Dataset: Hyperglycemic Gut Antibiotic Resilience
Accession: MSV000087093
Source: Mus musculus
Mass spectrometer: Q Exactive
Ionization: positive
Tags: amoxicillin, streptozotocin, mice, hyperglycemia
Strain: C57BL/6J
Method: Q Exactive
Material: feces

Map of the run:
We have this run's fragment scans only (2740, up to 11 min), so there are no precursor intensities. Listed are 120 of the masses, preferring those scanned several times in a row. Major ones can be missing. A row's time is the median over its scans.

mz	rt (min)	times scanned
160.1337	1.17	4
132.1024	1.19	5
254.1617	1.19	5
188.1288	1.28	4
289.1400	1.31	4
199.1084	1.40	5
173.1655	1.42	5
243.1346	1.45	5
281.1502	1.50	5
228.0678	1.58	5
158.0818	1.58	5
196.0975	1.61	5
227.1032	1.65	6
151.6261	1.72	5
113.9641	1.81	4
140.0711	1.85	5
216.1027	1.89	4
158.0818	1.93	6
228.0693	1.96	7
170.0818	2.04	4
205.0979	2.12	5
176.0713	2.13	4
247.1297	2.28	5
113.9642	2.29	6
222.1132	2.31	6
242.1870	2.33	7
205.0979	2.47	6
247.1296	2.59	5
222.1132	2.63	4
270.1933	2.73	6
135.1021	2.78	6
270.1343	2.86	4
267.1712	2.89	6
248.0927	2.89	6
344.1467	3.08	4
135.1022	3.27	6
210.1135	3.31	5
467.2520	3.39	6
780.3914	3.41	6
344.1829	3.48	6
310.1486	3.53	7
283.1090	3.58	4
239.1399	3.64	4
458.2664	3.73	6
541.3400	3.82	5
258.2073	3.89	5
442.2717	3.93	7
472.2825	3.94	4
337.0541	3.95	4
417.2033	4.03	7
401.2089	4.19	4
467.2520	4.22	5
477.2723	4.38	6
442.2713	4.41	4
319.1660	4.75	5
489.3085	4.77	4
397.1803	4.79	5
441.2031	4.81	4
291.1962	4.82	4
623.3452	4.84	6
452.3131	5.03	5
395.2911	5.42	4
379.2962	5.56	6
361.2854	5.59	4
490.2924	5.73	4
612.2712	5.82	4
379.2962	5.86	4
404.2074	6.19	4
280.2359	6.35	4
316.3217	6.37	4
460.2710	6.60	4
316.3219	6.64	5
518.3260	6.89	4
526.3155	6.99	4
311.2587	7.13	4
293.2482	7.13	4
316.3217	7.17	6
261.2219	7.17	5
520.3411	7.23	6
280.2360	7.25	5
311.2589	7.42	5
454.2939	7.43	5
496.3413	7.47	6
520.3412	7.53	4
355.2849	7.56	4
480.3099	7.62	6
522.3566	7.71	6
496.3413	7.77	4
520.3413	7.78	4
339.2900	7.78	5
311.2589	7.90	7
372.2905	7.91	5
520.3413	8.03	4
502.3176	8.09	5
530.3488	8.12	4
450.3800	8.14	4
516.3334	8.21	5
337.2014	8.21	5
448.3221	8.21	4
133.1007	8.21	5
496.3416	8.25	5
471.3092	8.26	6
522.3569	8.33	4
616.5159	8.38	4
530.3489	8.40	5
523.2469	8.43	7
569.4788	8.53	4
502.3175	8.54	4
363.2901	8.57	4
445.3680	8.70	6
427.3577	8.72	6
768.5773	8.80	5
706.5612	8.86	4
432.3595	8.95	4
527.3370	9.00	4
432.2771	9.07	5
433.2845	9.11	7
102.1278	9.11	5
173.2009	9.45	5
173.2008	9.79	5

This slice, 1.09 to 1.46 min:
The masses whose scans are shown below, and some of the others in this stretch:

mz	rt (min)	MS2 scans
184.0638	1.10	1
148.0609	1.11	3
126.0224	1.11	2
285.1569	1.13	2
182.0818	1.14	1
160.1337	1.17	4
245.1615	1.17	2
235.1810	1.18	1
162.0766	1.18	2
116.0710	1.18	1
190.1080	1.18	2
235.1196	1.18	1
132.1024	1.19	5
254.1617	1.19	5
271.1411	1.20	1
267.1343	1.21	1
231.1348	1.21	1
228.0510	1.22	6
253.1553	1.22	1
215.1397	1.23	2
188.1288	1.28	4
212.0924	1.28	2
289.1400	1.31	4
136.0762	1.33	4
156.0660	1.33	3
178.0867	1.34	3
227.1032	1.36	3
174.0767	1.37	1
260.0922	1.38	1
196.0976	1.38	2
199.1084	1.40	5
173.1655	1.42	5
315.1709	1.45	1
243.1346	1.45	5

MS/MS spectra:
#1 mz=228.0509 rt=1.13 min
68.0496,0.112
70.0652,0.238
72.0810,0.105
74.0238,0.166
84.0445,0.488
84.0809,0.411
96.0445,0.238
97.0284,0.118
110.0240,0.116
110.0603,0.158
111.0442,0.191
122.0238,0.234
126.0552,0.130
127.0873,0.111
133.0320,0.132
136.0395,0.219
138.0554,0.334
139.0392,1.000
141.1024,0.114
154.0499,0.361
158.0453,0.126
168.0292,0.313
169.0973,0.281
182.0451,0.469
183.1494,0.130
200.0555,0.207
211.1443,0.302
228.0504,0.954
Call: Ion C9H10NO6+, likely [M+H]+ of C9H9NO6; structure open.
Peak formulas, by exact mass: 68.0496 C4H6N+ loss of C5H4O6 | 74.0238 C2H4NO2+ loss of C7H6O4 | 84.0445 C4H6NO+ loss of C5H4O5 | 96.0445 C5H6NO+ loss of C4H4O5 | 97.0284 C5H5O2+ loss of C4H5NO4 | 110.0240 C5H4NO2+ loss of C4H6O4 | 110.0603 C6H8NO+ loss of C3H2O5 | 111.0442 C6H7O2+ loss of C3H3NO4 | 122.0238 C6H4NO2+ loss of C3H6O4 | 126.0552 C6H8NO2+ loss of C3H2O4 | 136.0395 C7H6NO2+ loss of C2H4O4 | 138.0554 C7H8NO2+ loss of C2H2O4 | 139.0392 C7H7O3+ loss of C2H3NO3 | 154.0499 C7H8NO3+ loss of C2H2O3 | 158.0453 C6H8NO4+ loss of C3H2O2 | 168.0292 C7H6NO4+ loss of C2H4O2 | 182.0451 C8H8NO4+ loss of CH2O2 | 200.0555 C8H10NO5+ loss of CO | 228.0504 C9H10NO6+ (precursor)

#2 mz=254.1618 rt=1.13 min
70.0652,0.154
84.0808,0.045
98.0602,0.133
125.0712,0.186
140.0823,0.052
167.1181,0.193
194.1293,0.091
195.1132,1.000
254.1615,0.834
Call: The ion is C11H20N5O2+.
Peak formulas, by exact mass: 70.0652 C4H8N+ loss of C7H12N4O2 | 84.0808 C5H10N+ loss of C6H10N4O2 | 98.0602 C5H8NO+ loss of C6H12N4O | 125.0712 C6H9N2O+ loss of C5H11N3O | 140.0823 C6H10N3O+ loss of C5H10N2O | 167.1181 C9H15N2O+ loss of C2H5N3O | 194.1293 C10H16N3O+ loss of CH4N2O | 195.1132 C10H15N2O2+ loss of CH5N3 | 254.1615 C11H20N5O2+ (precursor)

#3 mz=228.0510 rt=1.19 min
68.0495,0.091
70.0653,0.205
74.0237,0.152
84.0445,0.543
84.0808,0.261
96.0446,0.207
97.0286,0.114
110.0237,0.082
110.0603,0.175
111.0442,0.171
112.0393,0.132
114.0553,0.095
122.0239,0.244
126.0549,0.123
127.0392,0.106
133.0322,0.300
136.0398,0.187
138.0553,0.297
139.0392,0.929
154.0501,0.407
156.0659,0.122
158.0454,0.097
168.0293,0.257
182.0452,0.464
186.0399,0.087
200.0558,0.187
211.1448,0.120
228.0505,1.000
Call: Tentative composition C9H10NO6+.
Peak formulas, by exact mass: 68.0495 C4H6N+ loss of C5H4O6 | 74.0237 C2H4NO2+ loss of C7H6O4 | 84.0445 C4H6NO+ loss of C5H4O5 | 96.0446 C5H6NO+ loss of C4H4O5 | 97.0286 C5H5O2+ loss of C4H5NO4 | 110.0237 C5H4NO2+ loss of C4H6O4 | 110.0603 C6H8NO+ loss of C3H2O5 | 111.0442 C6H7O2+ loss of C3H3NO4 | 112.0393 C5H6NO2+ loss of C4H4O4 | 114.0553 C5H8NO2+ loss of C4H2O4 | 122.0239 C6H4NO2+ loss of C3H6O4 | 126.0549 C6H8NO2+ loss of C3H2O4 | 127.0392 C6H7O3+ loss of C3H3NO3 | 136.0398 C7H6NO2+ loss of C2H4O4 | 138.0553 C7H8NO2+ loss of C2H2O4 | 139.0392 C7H7O3+ loss of C2H3NO3 | 154.0501 C7H8NO3+ loss of C2H2O3 | 156.0659 C7H10NO3+ loss of C2O3 | 158.0454 C6H8NO4+ loss of C3H2O2 | 168.0293 C7H6NO4+ loss of C2H4O2 | 182.0452 C8H8NO4+ loss of CH2O2 | 186.0399 C7H8NO5+ loss of C2H2O | 200.0558 C8H10NO5+ loss of CO | 228.0505 C9H10NO6+ (precursor)

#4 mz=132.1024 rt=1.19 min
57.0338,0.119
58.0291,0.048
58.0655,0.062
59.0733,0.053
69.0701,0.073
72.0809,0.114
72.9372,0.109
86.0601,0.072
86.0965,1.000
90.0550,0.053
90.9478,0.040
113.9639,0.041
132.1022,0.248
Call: Ion C6H14NO2+, likely [M+H]+ of C6H13NO2; structure open. Class: Carboxylic acids and derivatives.
Ranked candidates for C6H13NO2 [M+H]+: Leucine, CC(C)CC(N)C(=O)O, p=0.33 | Isoleucine, CCC(C)C(N)C(=O)O, p=0.14 | other, p=0.53
Peak formulas, by exact mass: 57.0338 C3H5O+ loss of C3H9NO | 58.0291 C2H4NO+ loss of C4H10O | 58.0655 C3H8N+ loss of C3H6O2 | 69.0701 C5H9+ loss of CH5NO2 | 72.0809 C4H10N+ loss of C2H4O2 | 86.0601 C4H8NO+ loss of C2H6O | 86.0965 C5H12N+ loss of CH2O2 | 90.0550 C3H8NO2+ loss of C3H6 | 132.1022 C6H14NO2+ (precursor)

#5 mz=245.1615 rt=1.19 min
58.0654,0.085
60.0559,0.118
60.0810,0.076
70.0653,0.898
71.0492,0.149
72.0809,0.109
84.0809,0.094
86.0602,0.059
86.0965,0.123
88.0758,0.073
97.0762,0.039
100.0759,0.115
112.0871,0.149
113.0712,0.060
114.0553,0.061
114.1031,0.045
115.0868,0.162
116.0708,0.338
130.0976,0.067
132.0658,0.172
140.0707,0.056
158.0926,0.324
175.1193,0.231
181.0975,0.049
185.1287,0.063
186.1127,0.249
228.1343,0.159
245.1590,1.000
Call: Formula C10H20N4O3, ion [M+H]+. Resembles C4:0 N-Acyl Arginine (C(CC)C(=O)NC(CCCN=C(N)N)C(=O)O) but not peak for peak; possibly an isomer.
Peak formulas, by exact mass: 70.0653 C4H8N+ loss of C6H13N3O3 | 71.0492 C4H7O+ loss of C6H14N4O2 | 72.0809 C4H10N+ loss of C6H11N3O3 | 88.0758 C4H10NO+ loss of C6H11N3O2 | 97.0762 C5H9N2+ loss of C5H12N2O3 | 100.0759 C5H10NO+ loss of C5H11N3O2 | 112.0871 C5H10N3+ loss of C5H11NO3 | 113.0712 C5H9N2O+ loss of C5H12N2O2 | 114.0553 C5H8NO2+ loss of C5H13N3O | 114.1031 C5H12N3+ loss of C5H9NO3 | 115.0868 C5H11N2O+ loss of C5H10N2O2 | 116.0708 C5H10NO2+ loss of C5H11N3O | 130.0976 C5H12N3O+ loss of C5H9NO2 | 158.0926 C6H12N3O2+ loss of C4H9NO | 175.1193 C6H15N4O2+ loss of C4H6O | 185.1287 C9H17N2O2+ loss of CH4N2O | 186.1127 C9H16NO3+ loss of CH5N3 | 228.1343 C10H18N3O3+ loss of NH3 | 245.1590 C10H21N4O3+ (precursor)

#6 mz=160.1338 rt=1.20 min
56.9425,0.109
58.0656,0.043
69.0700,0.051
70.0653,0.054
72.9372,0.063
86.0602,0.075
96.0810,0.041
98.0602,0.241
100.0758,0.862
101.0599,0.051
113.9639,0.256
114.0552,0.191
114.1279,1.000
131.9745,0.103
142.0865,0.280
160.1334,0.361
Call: The ion is C8H18NO2+.
Peak formulas, by exact mass: 58.0656 C3H8N+ loss of C5H10O2 | 69.0700 C5H9+ loss of C3H9NO2 | 70.0653 C4H8N+ loss of C4H10O2 | 86.0602 C4H8NO+ loss of C4H10O | 96.0810 C6H10N+ | 98.0602 C5H8NO+ | 100.0758 C5H10NO+ loss of C3H8O | 101.0599 C5H9O2+ loss of C3H9N | 114.1279 C7H16N+ loss of CH2O2 | 160.1334 C8H18NO2+ (precursor)

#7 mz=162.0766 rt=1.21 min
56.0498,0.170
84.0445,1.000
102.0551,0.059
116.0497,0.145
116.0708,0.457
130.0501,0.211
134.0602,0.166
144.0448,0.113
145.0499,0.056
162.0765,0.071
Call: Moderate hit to Glutamic acid gamma methyl ester, COC(=O)CCC(N)C(=O)O; C6H11NO4 as [M+H]+. The formula is firmer than the structure.
Peak formulas, by exact mass: 56.0498 C3H6N+ loss of C3H6O4 | 84.0445 C4H6NO+ loss of C2H6O3 | 102.0551 C4H8NO2+ loss of C2H4O2 | 116.0708 C5H10NO2+ loss of CH2O2 | 130.0501 C5H8NO3+ loss of CH4O | 162.0765 C6H12NO4+ (precursor)

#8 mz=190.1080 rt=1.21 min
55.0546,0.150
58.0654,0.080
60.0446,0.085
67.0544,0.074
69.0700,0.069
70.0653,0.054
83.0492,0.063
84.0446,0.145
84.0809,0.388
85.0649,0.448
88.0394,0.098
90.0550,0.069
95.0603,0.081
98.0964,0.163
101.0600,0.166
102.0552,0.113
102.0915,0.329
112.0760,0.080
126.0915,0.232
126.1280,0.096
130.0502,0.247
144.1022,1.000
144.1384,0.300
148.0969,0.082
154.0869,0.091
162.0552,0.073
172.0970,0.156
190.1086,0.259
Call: The ion is C8H16NO4+.
Peak formulas, by exact mass: 55.0546 C4H7+ loss of C4H9NO4 | 58.0654 C3H8N+ loss of C5H8O4 | 60.0446 C2H6NO+ loss of C6H10O3 | 67.0544 C5H7+ loss of C3H9NO4 | 69.0700 C5H9+ loss of C3H7NO4 | 70.0653 C4H8N+ loss of C4H8O4 | 83.0492 C5H7O+ loss of C3H9NO3 | 84.0446 C4H6NO+ loss of C4H10O3 | 84.0809 C5H10N+ loss of C3H6O4 | 85.0649 C5H9O+ loss of C3H7NO3 | 88.0394 C3H6NO2+ loss of C5H10O2 | 90.0550 C3H8NO2+ loss of C5H8O2 | 98.0964 C6H12N+ loss of C2H4O4 | 101.0600 C5H9O2+ loss of C3H7NO2 | 102.0552 C4H8NO2+ loss of C4H8O2 | 102.0915 C5H12NO+ loss of C3H4O3 | 112.0760 C6H10NO+ loss of C2H6O3 | 126.0915 C7H12NO+ loss of CH2O2 + H2O | 130.0502 C5H8NO3+ loss of C3H8O | 144.1022 C7H14NO2+ loss of CH2O2 | 148.0969 C6H14NO3+ loss of C2H2O | 154.0869 C8H12NO2+ loss of 2 H2O | 172.0970 C8H14NO3+ loss of H2O | 190.1086 C8H16NO4+ (precursor)

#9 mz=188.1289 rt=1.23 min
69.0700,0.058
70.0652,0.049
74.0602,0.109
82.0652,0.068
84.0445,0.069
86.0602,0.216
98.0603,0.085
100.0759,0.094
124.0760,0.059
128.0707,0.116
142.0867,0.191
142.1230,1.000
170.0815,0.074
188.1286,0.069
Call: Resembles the [M+H]+ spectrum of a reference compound (CCC(=O)NC(C(=O)O)C(C)C, m/z 174.1125); the precursor differs by +CH2. Likely C9H17NO3, observed as [M+H]+. The scaffold is a hypothesis.
Peak formulas, by exact mass: 69.0700 C5H9+ loss of C4H9NO3 | 70.0652 C4H8N+ loss of C5H10O3 | 74.0602 C3H8NO+ loss of C6H10O2 | 84.0445 C4H6NO+ loss of C5H12O2 | 86.0602 C4H8NO+ loss of C5H10O2 | 98.0603 C5H8NO+ loss of C4H10O2 | 100.0759 C5H10NO+ loss of C4H8O2 | 124.0760 C7H10NO+ | 128.0707 C6H10NO2+ loss of C3H8O | 142.0867 C7H12NO2+ loss of C2H6O | 142.1230 C8H16NO+ loss of CH2O2 | 188.1286 C9H18NO3+ (precursor)

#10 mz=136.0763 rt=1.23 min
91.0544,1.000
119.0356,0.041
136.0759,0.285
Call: The ion is C8H10NO+.
Peak formulas, by exact mass: 91.0544 C7H7+ loss of CH3NO | 136.0759 C8H10NO+ (precursor)

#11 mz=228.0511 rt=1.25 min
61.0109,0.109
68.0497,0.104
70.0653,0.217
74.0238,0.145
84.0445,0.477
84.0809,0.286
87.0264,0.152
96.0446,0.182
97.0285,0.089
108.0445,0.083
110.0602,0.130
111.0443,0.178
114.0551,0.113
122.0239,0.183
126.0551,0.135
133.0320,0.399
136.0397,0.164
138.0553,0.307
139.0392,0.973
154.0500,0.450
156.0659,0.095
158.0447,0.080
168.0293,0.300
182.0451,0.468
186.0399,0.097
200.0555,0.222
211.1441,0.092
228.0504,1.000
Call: The ion is C9H10NO6+.
Peak formulas, by exact mass: 68.0497 C4H6N+ loss of C5H4O6 | 74.0238 C2H4NO2+ loss of C7H6O4 | 84.0445 C4H6NO+ loss of C5H4O5 | 96.0446 C5H6NO+ loss of C4H4O5 | 97.0285 C5H5O2+ loss of C4H5NO4 | 108.0445 C6H6NO+ loss of C3H4O5 | 110.0602 C6H8NO+ loss of C3H2O5 | 111.0443 C6H7O2+ loss of C3H3NO4 | 114.0551 C5H8NO2+ loss of C4H2O4 | 122.0239 C6H4NO2+ loss of C3H6O4 | 126.0551 C6H8NO2+ loss of C3H2O4 | 136.0397 C7H6NO2+ loss of C2H4O4 | 138.0553 C7H8NO2+ loss of C2H2O4 | 139.0392 C7H7O3+ loss of C2H3NO3 | 154.0500 C7H8NO3+ loss of C2H2O3 | 156.0659 C7H10NO3+ loss of C2O3 | 158.0447 C6H8NO4+ loss of C3H2O2 | 168.0293 C7H6NO4+ loss of C2H4O2 | 182.0451 C8H8NO4+ loss of CH2O2 | 186.0399 C7H8NO5+ loss of C2H2O | 200.0555 C8H10NO5+ loss of CO | 228.0504 C9H10NO6+ (precursor)

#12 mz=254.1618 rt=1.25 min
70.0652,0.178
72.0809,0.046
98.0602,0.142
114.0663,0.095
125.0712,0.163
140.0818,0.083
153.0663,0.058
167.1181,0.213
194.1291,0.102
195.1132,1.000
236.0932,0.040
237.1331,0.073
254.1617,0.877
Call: The ion is C11H20N5O2+.
Peak formulas, by exact mass: 70.0652 C4H8N+ loss of C7H12N4O2 | 72.0809 C4H10N+ loss of C7H10N4O2 | 98.0602 C5H8NO+ loss of C6H12N4O | 114.0663 C4H8N3O+ loss of C7H12N2O | 125.0712 C6H9N2O+ loss of C5H11N3O | 140.0818 C6H10N3O+ loss of C5H10N2O | 153.0663 C7H9N2O2+ loss of C4H11N3 | 167.1181 C9H15N2O+ loss of C2H5N3O | 194.1291 C10H16N3O+ loss of CH4N2O | 195.1132 C10H15N2O2+ loss of CH5N3 | 254.1617 C11H20N5O2+ (precursor)

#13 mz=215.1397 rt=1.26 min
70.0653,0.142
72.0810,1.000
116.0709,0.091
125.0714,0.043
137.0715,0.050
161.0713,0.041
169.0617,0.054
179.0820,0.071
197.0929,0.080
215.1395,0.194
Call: Ion C10H19N2O3+, likely [M+H]+ of C10H18N2O3; structure open. Class: Carboxylic acids and derivatives.
Ranked candidates for C10H18N2O3 [M+H]+: 1-[2-(propylamino)acetyl]pyrrolidine-2-carboxylic acid, CCCNCC(=O)N1CCCC1C(=O)O, p=0.07 | Valylproline, CC(C)C(N)C(=O)N1CCCC1C(=O)O, p=0.05 | 1-[2-(propan-2-ylamino)acetyl]pyrrolidine-2-carboxylic acid, CC(C)NCC(=O)N1CCCC1C(=O)O, p=0.04 | other, p=0.84
Peak formulas, by exact mass: 70.0653 C4H8N+ loss of C6H11NO3 | 72.0810 C4H10N+ loss of C6H9NO3 | 116.0709 C5H10NO2+ loss of C5H9NO | 125.0714 C6H9N2O+ loss of C4H10O2 | 137.0715 C7H9N2O+ | 215.1395 C10H19N2O3+ (precursor)

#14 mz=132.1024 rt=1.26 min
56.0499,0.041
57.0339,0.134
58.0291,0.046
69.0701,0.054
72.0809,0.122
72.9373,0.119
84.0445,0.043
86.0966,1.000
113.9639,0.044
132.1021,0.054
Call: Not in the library, but it fragments like N-Methylisoleucine (CCC(C)C(NC)C(=O)O) offset by -14.0157 = -CH2. Ion C6H14NO2+, neutral C6H13NO2. The link is tentative.
Peak formulas, by exact mass: 69.0701 C5H9+ loss of CH5NO2 | 72.0809 C4H10N+ loss of C2H4O2 | 86.0966 C5H12N+ loss of CH2O2 | 132.1021 C6H14NO2+ (precursor)

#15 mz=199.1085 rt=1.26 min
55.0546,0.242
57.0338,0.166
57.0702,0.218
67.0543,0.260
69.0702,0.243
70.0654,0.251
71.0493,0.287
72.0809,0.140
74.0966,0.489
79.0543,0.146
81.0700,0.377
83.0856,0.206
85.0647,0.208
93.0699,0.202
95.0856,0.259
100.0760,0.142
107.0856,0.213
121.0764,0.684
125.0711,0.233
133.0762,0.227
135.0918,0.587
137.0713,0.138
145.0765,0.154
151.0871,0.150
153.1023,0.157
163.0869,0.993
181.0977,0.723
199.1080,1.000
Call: Ion C9H15N2O3+, likely [M+H]+ of C9H14N2O3; structure open.
Ranked candidates for C9H14N2O3 [M+H]+: 2-Methyl-3-(2',3',4'-trihydroxybutyl)pyrazine, Cc1nccnc1CC(O)C(O)CO, p=0.28 | 4-(6-methylpyrazin-2-yl)butane-1,2,3-triol, Cc1cncc(CC(O)C(O)CO)n1, p=0.12 | other, p=0.60
Peak formulas, by exact mass: 55.0546 C4H7+ loss of C5H8N2O3 | 57.0338 C3H5O+ loss of C6H10N2O2 | 57.0702 C4H9+ loss of C5H6N2O3 | 67.0543 C5H7+ loss of C4H8N2O3 | 69.0702 C5H9+ loss of C4H6N2O3 | 70.0654 C4H8N+ loss of C5H7NO3 | 71.0493 C4H7O+ loss of C5H8N2O2 | 72.0809 C4H10N+ loss of C5H5NO3 | 74.0966 C4H12N+ loss of C5H3NO3 | 79.0543 C6H7+ loss of C3H8N2O3 | 81.0700 C6H9+ loss of C3H6N2O3 | 83.0856 C6H11+ loss of C3H4N2O3 | 85.0647 C5H9O+ loss of C4H6N2O2 | 93.0699 C7H9+ loss of C2H6N2O3 | 95.0856 C7H11+ loss of C2H4N2O3 | 100.0760 C5H10NO+ loss of C4H5NO2 | 107.0856 C8H11+ loss of CH4N2O3 | 121.0764 C7H9N2+ loss of C2H6O3 | 125.0711 C6H9N2O+ loss of C3H6O2 | 133.0762 C8H9N2+ | 135.0918 C8H11N2+ loss of CH2O2 + H2O | 137.0713 C7H9N2O+ loss of C2H6O2 | 145.0765 C9H9N2+ loss of 3 H2O | 151.0871 C8H11N2O+ loss of CH4O2 | 153.1023 C8H13N2O+ loss of CH2O2 | 163.0869 C9H11N2O+ loss of 2 H2O | 181.0977 C9H13N2O2+ loss of H2O | 199.1080 C9H15N2O3+ (precursor)

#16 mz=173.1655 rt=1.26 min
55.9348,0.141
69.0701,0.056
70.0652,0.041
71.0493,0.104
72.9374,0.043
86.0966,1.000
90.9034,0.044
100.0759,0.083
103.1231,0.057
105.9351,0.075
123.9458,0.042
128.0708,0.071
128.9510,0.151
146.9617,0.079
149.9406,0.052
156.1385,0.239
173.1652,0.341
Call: Ion C9H21N2O+, likely [M+H]+ of C9H20N2O; structure open.
Peak formulas, by exact mass: 69.0701 C5H9+ loss of C4H12N2O | 70.0652 C4H8N+ loss of C5H13NO | 71.0493 C4H7O+ loss of C5H14N2 | 86.0966 C5H12N+ loss of C4H9NO | 100.0759 C5H10NO+ loss of C4H11N | 103.1231 C5H15N2+ loss of C4H6O | 156.1385 C9H18NO+ loss of NH3 | 173.1652 C9H21N2O+ (precursor)

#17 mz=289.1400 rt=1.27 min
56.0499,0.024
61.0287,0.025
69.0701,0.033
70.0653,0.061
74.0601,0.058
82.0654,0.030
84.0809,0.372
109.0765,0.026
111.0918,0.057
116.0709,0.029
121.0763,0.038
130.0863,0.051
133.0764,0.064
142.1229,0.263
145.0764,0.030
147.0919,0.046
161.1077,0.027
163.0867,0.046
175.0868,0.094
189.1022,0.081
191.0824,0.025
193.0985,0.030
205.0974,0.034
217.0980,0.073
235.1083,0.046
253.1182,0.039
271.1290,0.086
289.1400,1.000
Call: Ion C12H21N2O6+, likely [M+H]+ of C12H20N2O6; structure open. Class: Diazines.
Peak formulas, by exact mass: 56.0499 C3H6N+ | 61.0287 C2H5O2+ | 69.0701 C5H9+ | 70.0653 C4H8N+ | 74.0601 C3H8NO+ | 82.0654 C5H8N+ | 84.0809 C5H10N+ | 109.0765 C6H9N2+ loss of C6H12O6 | 111.0918 C6H11N2+ loss of C6H10O6 | 116.0709 C5H10NO2+ loss of C7H11NO4 | 121.0763 C7H9N2+ loss of C5H12O6 | 130.0863 C6H12NO2+ loss of C6H9NO4 | 133.0764 C8H9N2+ | 142.1229 C8H16NO+ loss of C4H5NO5 | 145.0764 C9H9N2+ | 147.0919 C9H11N2+ | 161.1077 C10H13N2+ | 163.0867 C9H11N2O+ | 175.0868 C10H11N2O+ | 189.1022 C11H13N2O+ | 191.0824 C10H11N2O2+ | 205.0974 C11H13N2O2+ | 217.0980 C12H13N2O2+ | 235.1083 C12H15N2O3+ loss of 3 H2O | 253.1182 C12H17N2O4+ loss of 2 H2O | 271.1290 C12H19N2O5+ loss of H2O | 289.1400 C12H21N2O6+ (precursor)

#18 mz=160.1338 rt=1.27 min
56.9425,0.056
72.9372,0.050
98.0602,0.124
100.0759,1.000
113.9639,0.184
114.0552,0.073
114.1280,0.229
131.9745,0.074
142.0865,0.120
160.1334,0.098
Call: The ion is C8H18NO2+.
Peak formulas, by exact mass: 98.0602 C5H8NO+ | 100.0759 C5H10NO+ loss of C3H8O | 114.1280 C7H16N+ loss of CH2O2 | 160.1334 C8H18NO2+ (precursor)

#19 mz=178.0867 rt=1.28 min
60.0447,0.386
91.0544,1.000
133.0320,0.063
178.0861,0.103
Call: The ion is C10H12NO2+.
Ranked candidates for C10H11NO2 [M+H]+: benzylpenilloaldehyde, O=CCNC(=O)Cc1ccccc1, p=0.06 | N-formyl-N-methyl-2-phenylacetamide, CN(C=O)C(=O)Cc1ccccc1, p=0.04 | other, p=0.90
Peak formulas, by exact mass: 60.0447 C2H6NO+ loss of C8H6O | 91.0544 C7H7+ loss of C3H5NO2 | 178.0861 C10H12NO2+ (precursor)

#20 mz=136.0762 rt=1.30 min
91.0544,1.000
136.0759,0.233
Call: The ion is C8H10NO+. Class: Benzene and substituted derivatives.
Peak formulas, by exact mass: 91.0544 C7H7+ loss of CH3NO | 136.0759 C8H10NO+ (precursor)

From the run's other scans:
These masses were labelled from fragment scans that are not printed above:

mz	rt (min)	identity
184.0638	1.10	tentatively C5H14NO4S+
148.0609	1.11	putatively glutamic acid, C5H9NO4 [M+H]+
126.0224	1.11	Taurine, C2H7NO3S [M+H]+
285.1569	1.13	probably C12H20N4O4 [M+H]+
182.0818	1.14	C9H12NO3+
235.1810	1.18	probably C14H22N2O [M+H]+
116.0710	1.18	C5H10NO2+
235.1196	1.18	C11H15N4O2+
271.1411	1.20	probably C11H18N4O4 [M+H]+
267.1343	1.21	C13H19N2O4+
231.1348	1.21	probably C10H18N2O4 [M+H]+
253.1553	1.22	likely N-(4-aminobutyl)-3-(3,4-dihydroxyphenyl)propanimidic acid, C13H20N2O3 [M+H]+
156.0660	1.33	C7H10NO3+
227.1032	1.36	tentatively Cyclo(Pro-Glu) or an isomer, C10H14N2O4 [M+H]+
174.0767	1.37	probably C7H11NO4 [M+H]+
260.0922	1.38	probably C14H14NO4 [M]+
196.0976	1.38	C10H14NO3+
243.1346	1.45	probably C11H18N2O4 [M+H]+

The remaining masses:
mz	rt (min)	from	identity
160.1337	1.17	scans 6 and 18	C8H18NO2+
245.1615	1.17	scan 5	tentatively C4:0 N-Acyl Arginine or an isomer, C10H20N4O3 [M+H]+
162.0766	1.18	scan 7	tentatively Glutamic acid gamma methyl ester or an isomer, C6H11NO4 [M+H]+
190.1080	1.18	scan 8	C8H16NO4+
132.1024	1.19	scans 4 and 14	probably C6H13NO2 [M+H]+
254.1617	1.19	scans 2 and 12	C11H20N5O2+
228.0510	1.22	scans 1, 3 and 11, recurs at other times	probably C9H9NO6 [M+H]+ (perhaps background, or a peak's tail)
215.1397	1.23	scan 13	probably C10H18N2O3 [M+H]+
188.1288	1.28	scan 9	probably C9H17NO3 [M+H]+
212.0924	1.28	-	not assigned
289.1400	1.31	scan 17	probably C12H20N2O6 [M+H]+
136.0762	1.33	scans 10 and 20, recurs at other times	C8H10NO+ (perhaps background, or a peak's tail)
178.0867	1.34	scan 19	C10H12NO2+
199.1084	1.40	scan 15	probably C9H14N2O3 [M+H]+
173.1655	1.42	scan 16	probably C9H20N2O [M+H]+
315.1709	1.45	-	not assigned